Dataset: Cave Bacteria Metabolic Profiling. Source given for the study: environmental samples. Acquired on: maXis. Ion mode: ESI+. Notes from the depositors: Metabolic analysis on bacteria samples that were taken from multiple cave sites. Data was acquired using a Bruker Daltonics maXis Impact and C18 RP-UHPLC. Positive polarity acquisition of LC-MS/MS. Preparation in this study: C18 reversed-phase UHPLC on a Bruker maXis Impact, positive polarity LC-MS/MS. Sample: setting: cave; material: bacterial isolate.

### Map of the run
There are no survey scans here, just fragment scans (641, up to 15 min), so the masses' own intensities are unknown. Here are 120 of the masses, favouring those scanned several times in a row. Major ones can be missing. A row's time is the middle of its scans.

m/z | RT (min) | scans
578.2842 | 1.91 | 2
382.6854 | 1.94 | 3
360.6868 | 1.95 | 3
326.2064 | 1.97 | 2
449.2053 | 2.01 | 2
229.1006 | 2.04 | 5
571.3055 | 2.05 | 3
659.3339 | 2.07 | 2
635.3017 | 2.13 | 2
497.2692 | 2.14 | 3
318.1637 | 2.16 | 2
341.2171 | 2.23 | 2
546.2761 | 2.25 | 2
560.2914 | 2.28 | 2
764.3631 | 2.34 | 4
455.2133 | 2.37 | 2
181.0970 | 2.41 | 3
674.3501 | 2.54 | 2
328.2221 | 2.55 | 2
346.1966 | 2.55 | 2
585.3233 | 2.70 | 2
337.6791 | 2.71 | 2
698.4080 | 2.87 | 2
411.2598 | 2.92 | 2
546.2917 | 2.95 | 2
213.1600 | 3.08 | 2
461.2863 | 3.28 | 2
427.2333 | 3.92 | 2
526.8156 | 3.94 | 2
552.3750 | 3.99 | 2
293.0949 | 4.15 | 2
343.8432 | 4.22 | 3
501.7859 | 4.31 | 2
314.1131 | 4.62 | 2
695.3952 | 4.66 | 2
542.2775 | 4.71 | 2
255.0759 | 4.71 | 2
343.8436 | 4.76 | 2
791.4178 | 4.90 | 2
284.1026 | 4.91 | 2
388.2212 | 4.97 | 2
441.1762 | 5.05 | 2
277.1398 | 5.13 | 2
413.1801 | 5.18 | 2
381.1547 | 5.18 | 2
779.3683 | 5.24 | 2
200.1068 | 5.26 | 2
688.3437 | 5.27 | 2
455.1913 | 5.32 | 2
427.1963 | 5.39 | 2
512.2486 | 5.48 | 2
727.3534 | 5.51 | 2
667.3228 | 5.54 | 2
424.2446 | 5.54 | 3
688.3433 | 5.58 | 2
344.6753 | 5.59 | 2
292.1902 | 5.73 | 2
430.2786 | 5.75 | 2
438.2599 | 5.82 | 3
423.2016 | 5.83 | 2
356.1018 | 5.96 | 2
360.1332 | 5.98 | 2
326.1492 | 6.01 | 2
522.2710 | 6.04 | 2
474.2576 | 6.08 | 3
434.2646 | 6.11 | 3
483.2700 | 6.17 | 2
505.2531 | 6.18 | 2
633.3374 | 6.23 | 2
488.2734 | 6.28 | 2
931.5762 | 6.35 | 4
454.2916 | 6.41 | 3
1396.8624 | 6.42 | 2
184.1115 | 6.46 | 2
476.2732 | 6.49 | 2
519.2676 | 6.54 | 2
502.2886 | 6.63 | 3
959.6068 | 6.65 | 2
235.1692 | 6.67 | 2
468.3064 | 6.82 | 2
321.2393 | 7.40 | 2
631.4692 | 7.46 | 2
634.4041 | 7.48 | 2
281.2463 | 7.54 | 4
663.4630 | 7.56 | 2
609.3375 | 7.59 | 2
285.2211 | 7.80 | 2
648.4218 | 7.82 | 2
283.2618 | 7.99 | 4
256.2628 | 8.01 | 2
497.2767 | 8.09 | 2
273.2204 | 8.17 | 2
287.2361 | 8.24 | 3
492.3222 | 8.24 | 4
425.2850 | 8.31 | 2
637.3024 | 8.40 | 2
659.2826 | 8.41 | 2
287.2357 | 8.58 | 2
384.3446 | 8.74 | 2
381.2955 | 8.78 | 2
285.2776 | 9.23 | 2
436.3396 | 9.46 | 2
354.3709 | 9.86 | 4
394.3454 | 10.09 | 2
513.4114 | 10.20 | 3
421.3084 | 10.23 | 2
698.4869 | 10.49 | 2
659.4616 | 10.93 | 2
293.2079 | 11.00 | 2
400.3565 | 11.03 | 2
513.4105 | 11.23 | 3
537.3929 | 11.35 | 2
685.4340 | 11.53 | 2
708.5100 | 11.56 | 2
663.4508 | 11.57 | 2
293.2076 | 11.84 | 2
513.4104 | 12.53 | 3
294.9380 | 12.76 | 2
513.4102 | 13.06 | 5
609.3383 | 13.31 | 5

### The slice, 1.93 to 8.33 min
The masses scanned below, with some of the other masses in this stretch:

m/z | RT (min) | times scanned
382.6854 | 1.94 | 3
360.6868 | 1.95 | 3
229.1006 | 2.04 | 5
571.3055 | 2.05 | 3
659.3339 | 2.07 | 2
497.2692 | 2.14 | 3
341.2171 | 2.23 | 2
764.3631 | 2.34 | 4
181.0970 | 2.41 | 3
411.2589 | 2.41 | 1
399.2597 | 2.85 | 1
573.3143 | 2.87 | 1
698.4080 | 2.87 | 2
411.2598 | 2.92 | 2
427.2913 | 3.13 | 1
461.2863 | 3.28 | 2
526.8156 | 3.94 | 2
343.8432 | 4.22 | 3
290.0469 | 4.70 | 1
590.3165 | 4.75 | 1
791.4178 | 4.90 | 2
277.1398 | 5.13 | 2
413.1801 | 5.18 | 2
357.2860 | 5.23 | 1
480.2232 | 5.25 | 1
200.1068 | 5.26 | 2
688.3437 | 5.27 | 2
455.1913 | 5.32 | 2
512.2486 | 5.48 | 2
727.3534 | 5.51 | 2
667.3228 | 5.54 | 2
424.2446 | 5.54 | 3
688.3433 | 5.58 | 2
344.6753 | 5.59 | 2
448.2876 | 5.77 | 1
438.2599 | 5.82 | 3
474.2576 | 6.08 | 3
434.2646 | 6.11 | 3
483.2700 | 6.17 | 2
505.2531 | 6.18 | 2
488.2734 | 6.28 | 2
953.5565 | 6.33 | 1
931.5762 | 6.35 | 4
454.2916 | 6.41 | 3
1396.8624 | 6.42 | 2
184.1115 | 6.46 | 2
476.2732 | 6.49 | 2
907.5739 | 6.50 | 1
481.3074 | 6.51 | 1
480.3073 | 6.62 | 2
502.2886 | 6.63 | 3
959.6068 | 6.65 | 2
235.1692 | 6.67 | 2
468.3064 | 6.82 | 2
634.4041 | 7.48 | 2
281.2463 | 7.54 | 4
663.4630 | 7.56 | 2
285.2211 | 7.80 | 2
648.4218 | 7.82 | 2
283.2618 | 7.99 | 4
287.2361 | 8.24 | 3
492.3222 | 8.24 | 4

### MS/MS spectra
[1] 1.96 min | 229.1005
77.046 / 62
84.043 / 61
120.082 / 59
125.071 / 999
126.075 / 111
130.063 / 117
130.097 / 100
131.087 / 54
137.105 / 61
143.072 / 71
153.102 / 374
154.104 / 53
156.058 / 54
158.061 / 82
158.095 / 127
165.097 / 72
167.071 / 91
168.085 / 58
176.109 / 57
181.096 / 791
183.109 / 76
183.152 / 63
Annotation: C10H17N2O2S+; most likely C10H16N2O2S as [M+H]+. No structure assigned.
Peak assignments:
- m/z 84.043 C4H6NO+
- m/z 125.071 C6H9N2O+
- m/z 153.102 C8H13N2O+ (loss of C2H4OS)
- m/z 168.085 C9H14NS+ (loss of CH3NO2)
- m/z 181.096 C9H13N2O2+ (loss of CH4S)
Chance of each structure for C10H16N2O2S [M+H]+:
- cyclo(methionylpropyl), CSCCC1NC(=O)C2CCCN2C1=O: 41%
- something else: 59%

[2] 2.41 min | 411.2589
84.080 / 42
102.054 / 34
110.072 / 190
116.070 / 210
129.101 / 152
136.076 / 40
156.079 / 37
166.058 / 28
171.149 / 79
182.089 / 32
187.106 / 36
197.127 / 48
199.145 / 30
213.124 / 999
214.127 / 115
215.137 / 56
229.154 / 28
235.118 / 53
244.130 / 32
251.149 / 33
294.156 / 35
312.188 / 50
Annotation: C20H35N4O5+; most likely C20H34N4O5 as [M+H]+. No structure assigned. Class: Polypeptides.
Peak assignments:
- m/z 84.080 C5H10N+
- m/z 110.072 C5H8N3+
- m/z 116.070 C5H10NO2+
- m/z 129.101 C6H13N2O+
- m/z 136.076 C8H10NO+
- m/z 171.149 C9H19N2O+
- m/z 213.124 C10H17N2O3+
- m/z 215.137 C10H19N2O3+
- m/z 235.118 C11H15N4O2+
Chance of each structure for C20H34N4O5 [M+H]+:
- CC(C)C(N)C(=O)NC(C(=O)N1CCCC1C(=O)N1CCCC1C(=O)O)C(C)C: 48%
- something else: 52%

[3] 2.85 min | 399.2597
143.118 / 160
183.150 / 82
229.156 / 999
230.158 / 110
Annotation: C19H35N4O5+; most likely C19H34N4O5 as [M+H]+. No structure assigned.
Peak assignments:
- m/z 143.118 C7H15N2O+
- m/z 183.150 C10H19N2O+
- m/z 229.156 C11H21N2O3+
Chance of each structure for C19H34N4O5 [M+H]+:
- CCC(C)C(NC(=O)C1CCCN1C(=O)C(NC(=O)C(C)N)C(C)C)C(=O)O: 18%
- something else: 82%

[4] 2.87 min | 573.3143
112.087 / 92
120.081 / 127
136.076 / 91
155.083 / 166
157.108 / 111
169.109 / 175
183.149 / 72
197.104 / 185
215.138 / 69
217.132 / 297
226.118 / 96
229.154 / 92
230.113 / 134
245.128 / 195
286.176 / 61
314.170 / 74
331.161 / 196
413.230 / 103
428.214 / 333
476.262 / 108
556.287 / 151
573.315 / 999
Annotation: C27H41N8O6+; most likely C27H40N8O6 as [M+H]+. No structure assigned. Class: Polypeptides.
Peak assignments:
- m/z 112.087 C5H10N3+
- m/z 120.081 C8H10N+
- m/z 136.076 C8H10NO+
- m/z 155.083 C7H11N2O2+
- m/z 157.108 C6H13N4O+
- m/z 169.109 C7H13N4O+
- m/z 183.149 C10H19N2O+
- m/z 226.118 C10H16N3O3+
- m/z 476.262 C22H34N7O5+ (loss of C5H7NO)
- m/z 556.287 C27H38N7O6+ (loss of NH3)
- m/z 573.315 precursor

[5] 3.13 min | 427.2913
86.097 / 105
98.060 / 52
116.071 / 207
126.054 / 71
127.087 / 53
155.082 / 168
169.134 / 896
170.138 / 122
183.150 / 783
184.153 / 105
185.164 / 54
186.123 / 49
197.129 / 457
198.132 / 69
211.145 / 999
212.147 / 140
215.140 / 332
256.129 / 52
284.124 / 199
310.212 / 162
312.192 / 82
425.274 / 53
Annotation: C21H39N4O5+; most likely C21H38N4O5 as [M+H]+. No structure assigned. Class: Polypeptides.
Peak assignments:
- m/z 86.097 C5H12N+
- m/z 98.060 C5H8NO+
- m/z 116.071 C5H10NO2+
- m/z 126.054 C6H8NO2+
- m/z 127.087 C6H11N2O+
- m/z 155.082 C7H11N2O2+
- m/z 169.134 C9H17N2O+
- m/z 183.150 C10H19N2O+
- m/z 185.164 C10H21N2O+
- m/z 186.123 C8H16N3O2+
- m/z 197.129 C10H17N2O2+
- m/z 211.145 C11H19N2O2+
- m/z 215.140 C10H19N2O3+
- m/z 256.129 C11H18N3O4+
- m/z 284.124 C12H18N3O5+
- m/z 310.212 C16H28N3O3+
- m/z 312.192 C15H26N3O4+
Chance of each structure for C21H38N4O5 [M+H]+:
- CC(C)CC(NC(=O)C(N)C(C)C)C(=O)N1CCCC1C(=O)NC(C(=O)O)C(C)C: 23%
- CCC(C)C(NC(=O)C(N)C(C)C)C(=O)N1CCCC1C(=O)NC(C(=O)O)C(C)C (in silico): 9%
- something else: 68%

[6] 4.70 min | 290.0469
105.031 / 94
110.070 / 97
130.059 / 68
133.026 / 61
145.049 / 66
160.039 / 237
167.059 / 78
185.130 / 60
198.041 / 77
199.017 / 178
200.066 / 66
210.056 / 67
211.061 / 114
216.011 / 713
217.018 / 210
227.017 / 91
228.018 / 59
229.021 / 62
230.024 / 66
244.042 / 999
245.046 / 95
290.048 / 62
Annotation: C14H12NO4S+; most likely C14H11NO4S as [M+H]+. No structure assigned. Class: Naphthalenes.
Peak assignments:
- m/z 160.039 C9H6NO2+
- m/z 216.011 C11H6NO2S+ (loss of C3H6O2)
- m/z 227.017 C13H7O2S+ (loss of CH5NO2)
- m/z 244.042 C13H10NO2S+ (loss of CH2O2)
- m/z 290.048 precursor
Chance of each structure for C14H11NO4S [M+H]+:
- O=C1C2=C(SCCC(C(=O)O)N2)C(=O)c2ccccc21 (in silico): 20%
- something else: 80%

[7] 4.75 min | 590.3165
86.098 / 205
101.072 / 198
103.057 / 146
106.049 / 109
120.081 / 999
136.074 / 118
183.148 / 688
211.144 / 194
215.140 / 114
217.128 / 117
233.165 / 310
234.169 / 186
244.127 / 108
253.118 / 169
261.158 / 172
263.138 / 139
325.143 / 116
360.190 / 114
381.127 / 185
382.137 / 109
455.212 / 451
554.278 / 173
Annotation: By mass alone: 106.049 C3H8NO3+, 101.072 C4H9N2O+, 86.098 C5H12N+. Commonly read as 86.098 (leucine or isoleucine immonium), though other structures fit.

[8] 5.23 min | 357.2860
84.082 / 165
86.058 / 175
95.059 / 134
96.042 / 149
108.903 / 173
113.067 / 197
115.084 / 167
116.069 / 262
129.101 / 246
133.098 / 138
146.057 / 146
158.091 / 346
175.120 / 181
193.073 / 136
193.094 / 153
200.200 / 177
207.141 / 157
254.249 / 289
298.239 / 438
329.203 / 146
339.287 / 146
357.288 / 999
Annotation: Likely Arg-C12:0, CCCCCCCCCCCC(=O)NC(CCCNC(=N)N)C(=O)O or a close isomer (C18H36N4O3, [M+H]+).
Peak assignments:
- m/z 84.082 C5H10N+
- m/z 95.059 C5H7N2+
- m/z 129.101 C6H13N2O+
- m/z 133.098 C5H13N2O2+
- m/z 146.057 C4H8N3O3+
- m/z 158.091 C6H12N3O2+
- m/z 175.120 C6H15N4O2+
- m/z 254.249 C16H32NO+
- m/z 298.239 C17H32NO3+ (loss of CH5N3)
- m/z 357.288 precursor

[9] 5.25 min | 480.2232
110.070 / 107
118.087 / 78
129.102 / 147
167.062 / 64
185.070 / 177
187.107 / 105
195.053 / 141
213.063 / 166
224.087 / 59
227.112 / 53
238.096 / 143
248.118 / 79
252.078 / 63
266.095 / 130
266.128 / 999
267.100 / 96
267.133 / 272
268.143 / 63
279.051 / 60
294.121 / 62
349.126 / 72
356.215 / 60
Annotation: Ranked ion formulas (unconfirmed): C25H35KN3O4+, score 0.59. If right, neutral C25H35N3O4, [M+K]+. Under C25H35KN3O4+: assigned ions: 356.215 C24H26N3+, 279.051 C14H12KN2O2+, 187.107 C8H15N2O3+, 167.062 C11H7N2+, 129.102 C6H13N2O+, 118.087 C5H12NO2+, 110.070 C5H8N3+.

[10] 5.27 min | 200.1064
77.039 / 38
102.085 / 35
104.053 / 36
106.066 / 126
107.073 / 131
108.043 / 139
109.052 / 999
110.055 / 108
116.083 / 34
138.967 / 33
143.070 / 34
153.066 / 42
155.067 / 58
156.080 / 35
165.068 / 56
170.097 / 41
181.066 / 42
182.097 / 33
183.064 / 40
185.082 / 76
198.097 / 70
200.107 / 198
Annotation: C13H14NO+; most likely C13H13NO as [M+H]+. No structure assigned. Class: Benzene and substituted derivatives.
Peak assignments:
- m/z 106.066 C7H8N+ (loss of C6H6O)
- m/z 108.043 C6H6NO+ (loss of C7H8)
- m/z 165.068 C13H9+ (loss of H2O + NH3)
- m/z 170.097 C12H12N+ (loss of CH2O)
- m/z 200.107 precursor

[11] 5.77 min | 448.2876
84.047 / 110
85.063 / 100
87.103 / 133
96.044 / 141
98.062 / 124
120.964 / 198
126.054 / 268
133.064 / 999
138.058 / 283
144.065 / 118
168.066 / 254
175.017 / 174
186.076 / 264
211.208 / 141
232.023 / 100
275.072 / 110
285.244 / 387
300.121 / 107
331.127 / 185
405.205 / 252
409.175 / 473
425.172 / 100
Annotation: By mass alone: 98.062 C5H8NO+.

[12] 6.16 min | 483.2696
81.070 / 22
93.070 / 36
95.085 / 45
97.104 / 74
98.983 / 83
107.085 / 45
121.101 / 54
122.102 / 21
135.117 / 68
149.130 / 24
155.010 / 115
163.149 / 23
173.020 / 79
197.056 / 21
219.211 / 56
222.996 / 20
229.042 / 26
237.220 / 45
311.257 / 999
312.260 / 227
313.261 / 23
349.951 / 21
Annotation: C22H44O9P+; most likely C22H43O9P as [M+H]+. No structure assigned. Class: Glycerophospholipids.
Peak assignments:
- m/z 95.085 C7H11+
- m/z 98.983 H4O4P+
- m/z 107.085 C8H11+
- m/z 121.101 C9H13+
- m/z 135.117 C10H15+
- m/z 155.010 C3H8O5P+
- m/z 173.020 C3H10O6P+
- m/z 219.211 C16H27+
- m/z 237.220 C16H29O+
- m/z 311.257 C19H35O3+

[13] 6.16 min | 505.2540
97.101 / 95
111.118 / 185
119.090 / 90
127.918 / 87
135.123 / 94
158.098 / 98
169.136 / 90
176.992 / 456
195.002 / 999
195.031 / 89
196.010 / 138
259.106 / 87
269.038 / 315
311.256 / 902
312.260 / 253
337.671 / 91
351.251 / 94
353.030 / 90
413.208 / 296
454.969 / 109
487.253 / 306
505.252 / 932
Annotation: Elutes with scan 12, and together they fit one molecule, C22H43O9P, as [M+H]+ there and [M+Na]+ here. Probably LPG 16:1, C22H43O9P, as [M+Na]+.
Peak assignments:
- m/z 97.101 C7H13+
- m/z 111.118 C8H15+
- m/z 176.992 C3H7NaO5P+
- m/z 195.002 C3H9NaO6P+
- m/z 195.031 C9H7O5+
- m/z 259.106 C10H21NaO4P+
- m/z 505.252 precursor

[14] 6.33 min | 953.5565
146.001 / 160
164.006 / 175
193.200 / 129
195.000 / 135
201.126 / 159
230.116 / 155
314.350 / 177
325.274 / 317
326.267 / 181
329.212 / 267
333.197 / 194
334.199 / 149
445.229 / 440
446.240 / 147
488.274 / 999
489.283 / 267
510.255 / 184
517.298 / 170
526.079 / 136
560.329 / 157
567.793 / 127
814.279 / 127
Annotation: [2M+Na]+ of LPE 17:1, C22H44NO7P. Another ion of the same compound would help confirm this.
Peak assignments:
- m/z 146.001 C4H5NO3P+

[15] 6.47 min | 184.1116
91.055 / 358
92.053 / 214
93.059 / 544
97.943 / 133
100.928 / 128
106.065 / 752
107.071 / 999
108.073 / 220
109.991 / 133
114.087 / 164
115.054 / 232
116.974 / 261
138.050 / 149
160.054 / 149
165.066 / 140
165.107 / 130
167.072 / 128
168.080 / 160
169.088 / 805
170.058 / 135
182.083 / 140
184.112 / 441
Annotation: C13H14N+; most likely C13H13N as [M+H]+. No structure assigned.
Peak assignments:
- m/z 91.055 C7H7+ (loss of C6H7N)
- m/z 106.065 C7H8N+ (loss of C6H6)
- m/z 115.054 C9H7+ (loss of C4H7N)
- m/z 168.080 C12H10N+ (loss of CH4)
- m/z 184.112 precursor

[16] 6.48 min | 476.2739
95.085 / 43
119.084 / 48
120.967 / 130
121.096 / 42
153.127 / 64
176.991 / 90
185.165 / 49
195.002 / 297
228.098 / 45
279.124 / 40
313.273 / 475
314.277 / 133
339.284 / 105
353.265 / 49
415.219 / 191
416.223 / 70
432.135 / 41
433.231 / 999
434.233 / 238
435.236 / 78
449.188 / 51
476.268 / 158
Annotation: Tentative: LPE 16:0 (C21H44NO7P, [M+Na]+). Branching and the place of the chain on the backbone are not determined. (lysophosphatidylethanolamine).
Peak assignments:
- m/z 120.967 C2H2O4P+
- m/z 195.002 C3H9NaO6P+
- m/z 313.273 C19H37O3+
- m/z 353.265 C19H38NaO4+
- m/z 415.219 C19H37NaO6P+ (loss of C2H7NO)
- m/z 433.231 C19H39NaO7P+ (loss of C2H5N)

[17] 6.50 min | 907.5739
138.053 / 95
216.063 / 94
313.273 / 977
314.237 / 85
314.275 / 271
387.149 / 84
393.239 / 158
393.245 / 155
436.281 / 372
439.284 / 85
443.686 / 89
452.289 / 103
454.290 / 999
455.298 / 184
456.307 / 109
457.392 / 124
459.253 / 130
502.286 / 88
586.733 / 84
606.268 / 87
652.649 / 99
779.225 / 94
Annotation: Elutes with scan 16, and together they fit one molecule, C21H44NO7P, as [M+Na]+ there and [2M+H]+ here. The ion is then C42H89N2O14P2+.
Peak assignments:
- m/z 313.273 C19H37O3+

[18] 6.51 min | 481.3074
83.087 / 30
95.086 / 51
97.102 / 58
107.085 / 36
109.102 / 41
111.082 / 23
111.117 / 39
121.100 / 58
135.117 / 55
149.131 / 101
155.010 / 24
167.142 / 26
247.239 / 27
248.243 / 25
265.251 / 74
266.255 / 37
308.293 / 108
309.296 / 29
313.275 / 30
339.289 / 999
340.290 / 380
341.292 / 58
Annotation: By mass alone: 97.102 C7H13+. Ranked ion formulas (unconfirmed): C29H41N2O4+, score 0.19.

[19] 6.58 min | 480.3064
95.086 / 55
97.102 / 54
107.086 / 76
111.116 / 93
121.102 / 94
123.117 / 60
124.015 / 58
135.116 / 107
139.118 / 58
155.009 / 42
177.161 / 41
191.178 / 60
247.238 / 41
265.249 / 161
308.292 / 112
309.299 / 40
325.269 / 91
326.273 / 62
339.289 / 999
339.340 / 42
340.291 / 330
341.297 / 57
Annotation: Lipid: LPE 18:1 (C23H46NO7P, [M+H]+). The chain is known only by its carbons and double bonds.
Peak assignments:
- m/z 95.086 C7H11+
- m/z 97.102 C7H13+
- m/z 107.086 C8H11+
- m/z 111.116 C8H15+
- m/z 121.102 C9H13+
- m/z 123.117 C9H15+
- m/z 124.015 C2H7NO3P+
- m/z 135.116 C10H15+
- m/z 155.009 C3H8O5P+
- m/z 191.178 C14H23+
- m/z 308.292 C20H38NO+
- m/z 339.289 C21H39O3+

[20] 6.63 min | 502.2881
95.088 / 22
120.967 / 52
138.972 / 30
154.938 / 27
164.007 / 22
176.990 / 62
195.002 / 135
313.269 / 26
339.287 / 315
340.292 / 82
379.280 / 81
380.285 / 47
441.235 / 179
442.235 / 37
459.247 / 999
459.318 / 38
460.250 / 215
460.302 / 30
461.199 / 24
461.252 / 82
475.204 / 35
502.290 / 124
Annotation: Comes out with scan 19, and the two masses fit one molecule, C23H46NO7P, as [M+H]+ there and [M+Na]+ here. Level 3: C23H46NO7P | [M+Na]+ | LPE 18:1 or isomer. Compound class: lysophosphatidylethanolamine.
Peak assignments:
- m/z 120.967 C2H2O4P+
- m/z 164.007 C2H8NNaO4P+
- m/z 379.280 C21H40NaO4+
- m/z 441.235 C21H39NaO6P+ (loss of C2H7NO)
- m/z 459.247 C21H41NaO7P+ (loss of C2H5N)
- m/z 502.290 precursor

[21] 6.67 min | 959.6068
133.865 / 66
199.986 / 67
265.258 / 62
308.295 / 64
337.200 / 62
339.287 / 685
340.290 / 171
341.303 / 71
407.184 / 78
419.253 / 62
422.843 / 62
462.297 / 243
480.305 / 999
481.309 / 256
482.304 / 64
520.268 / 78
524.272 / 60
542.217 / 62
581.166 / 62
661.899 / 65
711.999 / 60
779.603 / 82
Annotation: Appears at about the same time as scan 19, and the two masses fit one molecule, C23H46NO7P, as [M+H]+ there and [2M+H]+ here. So this ion is probably C46H93N2O14P2+.
Peak assignments:
- m/z 199.986 C3H8NO5P2+
- m/z 308.295 C20H38NO+
- m/z 339.287 C21H39O3+
- m/z 341.303 C21H41O3+
- m/z 542.217 C18H42NO13P2+

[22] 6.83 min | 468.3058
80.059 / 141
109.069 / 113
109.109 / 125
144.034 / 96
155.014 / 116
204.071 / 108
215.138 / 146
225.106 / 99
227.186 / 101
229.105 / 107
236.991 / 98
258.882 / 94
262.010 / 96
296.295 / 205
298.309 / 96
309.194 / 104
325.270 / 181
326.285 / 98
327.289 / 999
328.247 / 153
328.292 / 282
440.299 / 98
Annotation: [M+H]+ of LPE 17:0, C22H46NO7P (rule-based lipid annotation).
Peak assignments:
- m/z 296.295 C19H38NO+
- m/z 298.309 C19H40NO+
- m/z 325.270 C20H37O3+
- m/z 327.289 C20H39O3+
- m/z 328.247 C18H34NO4+

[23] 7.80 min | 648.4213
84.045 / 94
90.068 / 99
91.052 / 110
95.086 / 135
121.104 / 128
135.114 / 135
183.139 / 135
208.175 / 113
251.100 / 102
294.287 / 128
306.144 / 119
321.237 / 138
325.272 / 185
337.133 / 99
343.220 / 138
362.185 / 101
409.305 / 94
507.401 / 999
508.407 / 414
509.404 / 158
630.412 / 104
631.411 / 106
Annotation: Losses from the precursor: H2O to 630.412, C2H8NO4P to 507.401.

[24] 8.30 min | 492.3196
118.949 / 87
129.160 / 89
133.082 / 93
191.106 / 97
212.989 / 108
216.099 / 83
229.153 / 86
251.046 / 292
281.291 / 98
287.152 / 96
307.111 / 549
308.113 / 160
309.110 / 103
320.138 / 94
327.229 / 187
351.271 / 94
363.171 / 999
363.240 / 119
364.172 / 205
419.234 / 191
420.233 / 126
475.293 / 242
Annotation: Ion formula probably C30H42N3O3+. This scan alone may not settle the call.
Peak assignments:
- m/z 191.106 C12H15O2+
- m/z 229.153 C11H21N2O3+
- m/z 307.111 C18H15N2O3+
- m/z 320.138 C19H18N3O2+
- m/z 327.229 C22H31O2+
- m/z 351.271 C25H35O+
- m/z 363.171 C22H23N2O3+
- m/z 363.240 C24H31N2O+
- m/z 419.234 C26H31N2O3+ (loss of C4H11N)
- m/z 420.233 C25H30N3O3+ (loss of C5H12)
- m/z 475.293 C30H39N2O3+ (loss of NH3)

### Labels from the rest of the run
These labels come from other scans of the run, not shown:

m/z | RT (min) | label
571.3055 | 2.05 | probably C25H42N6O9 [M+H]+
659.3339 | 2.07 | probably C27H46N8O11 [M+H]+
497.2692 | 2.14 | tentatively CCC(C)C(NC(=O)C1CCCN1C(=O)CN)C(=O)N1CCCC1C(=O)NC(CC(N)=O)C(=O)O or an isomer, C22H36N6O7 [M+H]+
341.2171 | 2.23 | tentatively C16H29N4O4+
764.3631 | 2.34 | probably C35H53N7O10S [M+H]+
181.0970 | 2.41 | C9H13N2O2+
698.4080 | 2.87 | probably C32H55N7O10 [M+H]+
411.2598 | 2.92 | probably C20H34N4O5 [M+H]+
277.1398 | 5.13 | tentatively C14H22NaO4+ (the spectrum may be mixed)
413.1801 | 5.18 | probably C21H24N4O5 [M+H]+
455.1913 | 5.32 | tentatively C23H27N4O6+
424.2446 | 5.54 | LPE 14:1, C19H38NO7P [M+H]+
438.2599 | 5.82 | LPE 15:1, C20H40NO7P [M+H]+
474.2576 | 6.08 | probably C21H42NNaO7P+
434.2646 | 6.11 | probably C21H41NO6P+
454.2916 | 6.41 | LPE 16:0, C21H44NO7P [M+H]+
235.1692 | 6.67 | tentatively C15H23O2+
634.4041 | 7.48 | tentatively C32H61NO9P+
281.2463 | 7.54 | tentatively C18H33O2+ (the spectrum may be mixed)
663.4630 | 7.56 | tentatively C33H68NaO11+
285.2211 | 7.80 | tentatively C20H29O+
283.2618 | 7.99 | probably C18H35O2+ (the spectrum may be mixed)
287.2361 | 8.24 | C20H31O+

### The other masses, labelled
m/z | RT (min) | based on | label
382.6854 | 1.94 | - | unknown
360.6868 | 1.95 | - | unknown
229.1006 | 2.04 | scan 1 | probably C10H16N2O2S [M+H]+
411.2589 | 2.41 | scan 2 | probably C20H34N4O5 [M+H]+
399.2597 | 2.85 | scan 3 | probably C19H34N4O5 [M+H]+
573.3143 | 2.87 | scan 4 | probably C27H40N8O6 [M+H]+
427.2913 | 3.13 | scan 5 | probably C21H38N4O5 [M+H]+
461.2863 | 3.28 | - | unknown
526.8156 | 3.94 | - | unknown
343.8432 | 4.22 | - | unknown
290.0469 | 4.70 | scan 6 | probably C14H11NO4S [M+H]+
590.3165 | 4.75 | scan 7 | unknown
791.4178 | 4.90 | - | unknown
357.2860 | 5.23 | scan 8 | likely Arg-C12:0 or an isomer, C18H36N4O3 [M+H]+
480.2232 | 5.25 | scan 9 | unknown
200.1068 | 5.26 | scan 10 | probably C13H13NO [M+H]+
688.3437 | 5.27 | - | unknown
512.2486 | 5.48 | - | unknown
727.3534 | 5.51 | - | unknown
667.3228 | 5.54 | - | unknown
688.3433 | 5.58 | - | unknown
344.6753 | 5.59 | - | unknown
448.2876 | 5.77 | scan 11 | unknown
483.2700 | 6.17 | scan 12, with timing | probably [M+H]+ of the molecule that gives 505.2531 (likely LPG 16:1)
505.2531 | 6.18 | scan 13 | likely LPG 16:1, C22H43O9P [M+Na]+
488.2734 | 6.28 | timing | probably [M+Na]+ of the molecule that gives 953.5565 (likely LPE 17:1)
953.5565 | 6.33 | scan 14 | likely LPE 17:1, C22H44NO7P [2M+Na]+
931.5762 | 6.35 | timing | probably [2M+H]+ of the molecule that gives 953.5565 (likely LPE 17:1)
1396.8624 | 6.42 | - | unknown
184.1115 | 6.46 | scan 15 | probably C13H13N [M+H]+
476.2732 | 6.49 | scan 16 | tentatively LPE 16:0 or an isomer, C21H44NO7P [M+Na]+
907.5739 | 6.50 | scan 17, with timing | probably [2M+H]+ of the molecule that gives 476.2732 (tentatively LPE 16:0 or an isomer)
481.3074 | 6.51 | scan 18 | unknown
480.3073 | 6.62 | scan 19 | LPE 18:1, C23H46NO7P [M+H]+
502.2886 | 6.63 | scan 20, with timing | probably [M+Na]+ of the molecule that gives 480.3073 (LPE 18:1)
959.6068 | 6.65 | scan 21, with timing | probably [2M+H]+ of the molecule that gives 480.3073 (LPE 18:1)
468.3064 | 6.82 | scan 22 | LPE 17:0, C22H46NO7P [M+H]+
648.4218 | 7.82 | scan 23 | unknown
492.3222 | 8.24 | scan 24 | tentatively C30H42N3O3+

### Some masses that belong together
- At 6.18 min, 2 masses probably come from one molecule, likely LPG 16:1 (C22H43O9P): 505.2531 [M+Na]+ and 483.2700 [M+H]+.
- At 6.33 min, 3 masses probably come from one molecule, likely LPE 17:1 (C22H44NO7P): 953.5565 [2M+Na]+, 488.2734 [M+Na]+ and 931.5762 [2M+H]+.
- At 6.49 min, 2 masses probably come from one molecule, tentatively LPE 16:0 or an isomer (C21H44NO7P): 476.2732 [M+Na]+ and 907.5739 [2M+H]+.
- At 6.62 min, 3 masses probably come from one molecule, LPE 18:1 (C23H46NO7P): 480.3073 [M+H]+, 502.2886 [M+Na]+ and 959.6068 [2M+H]+.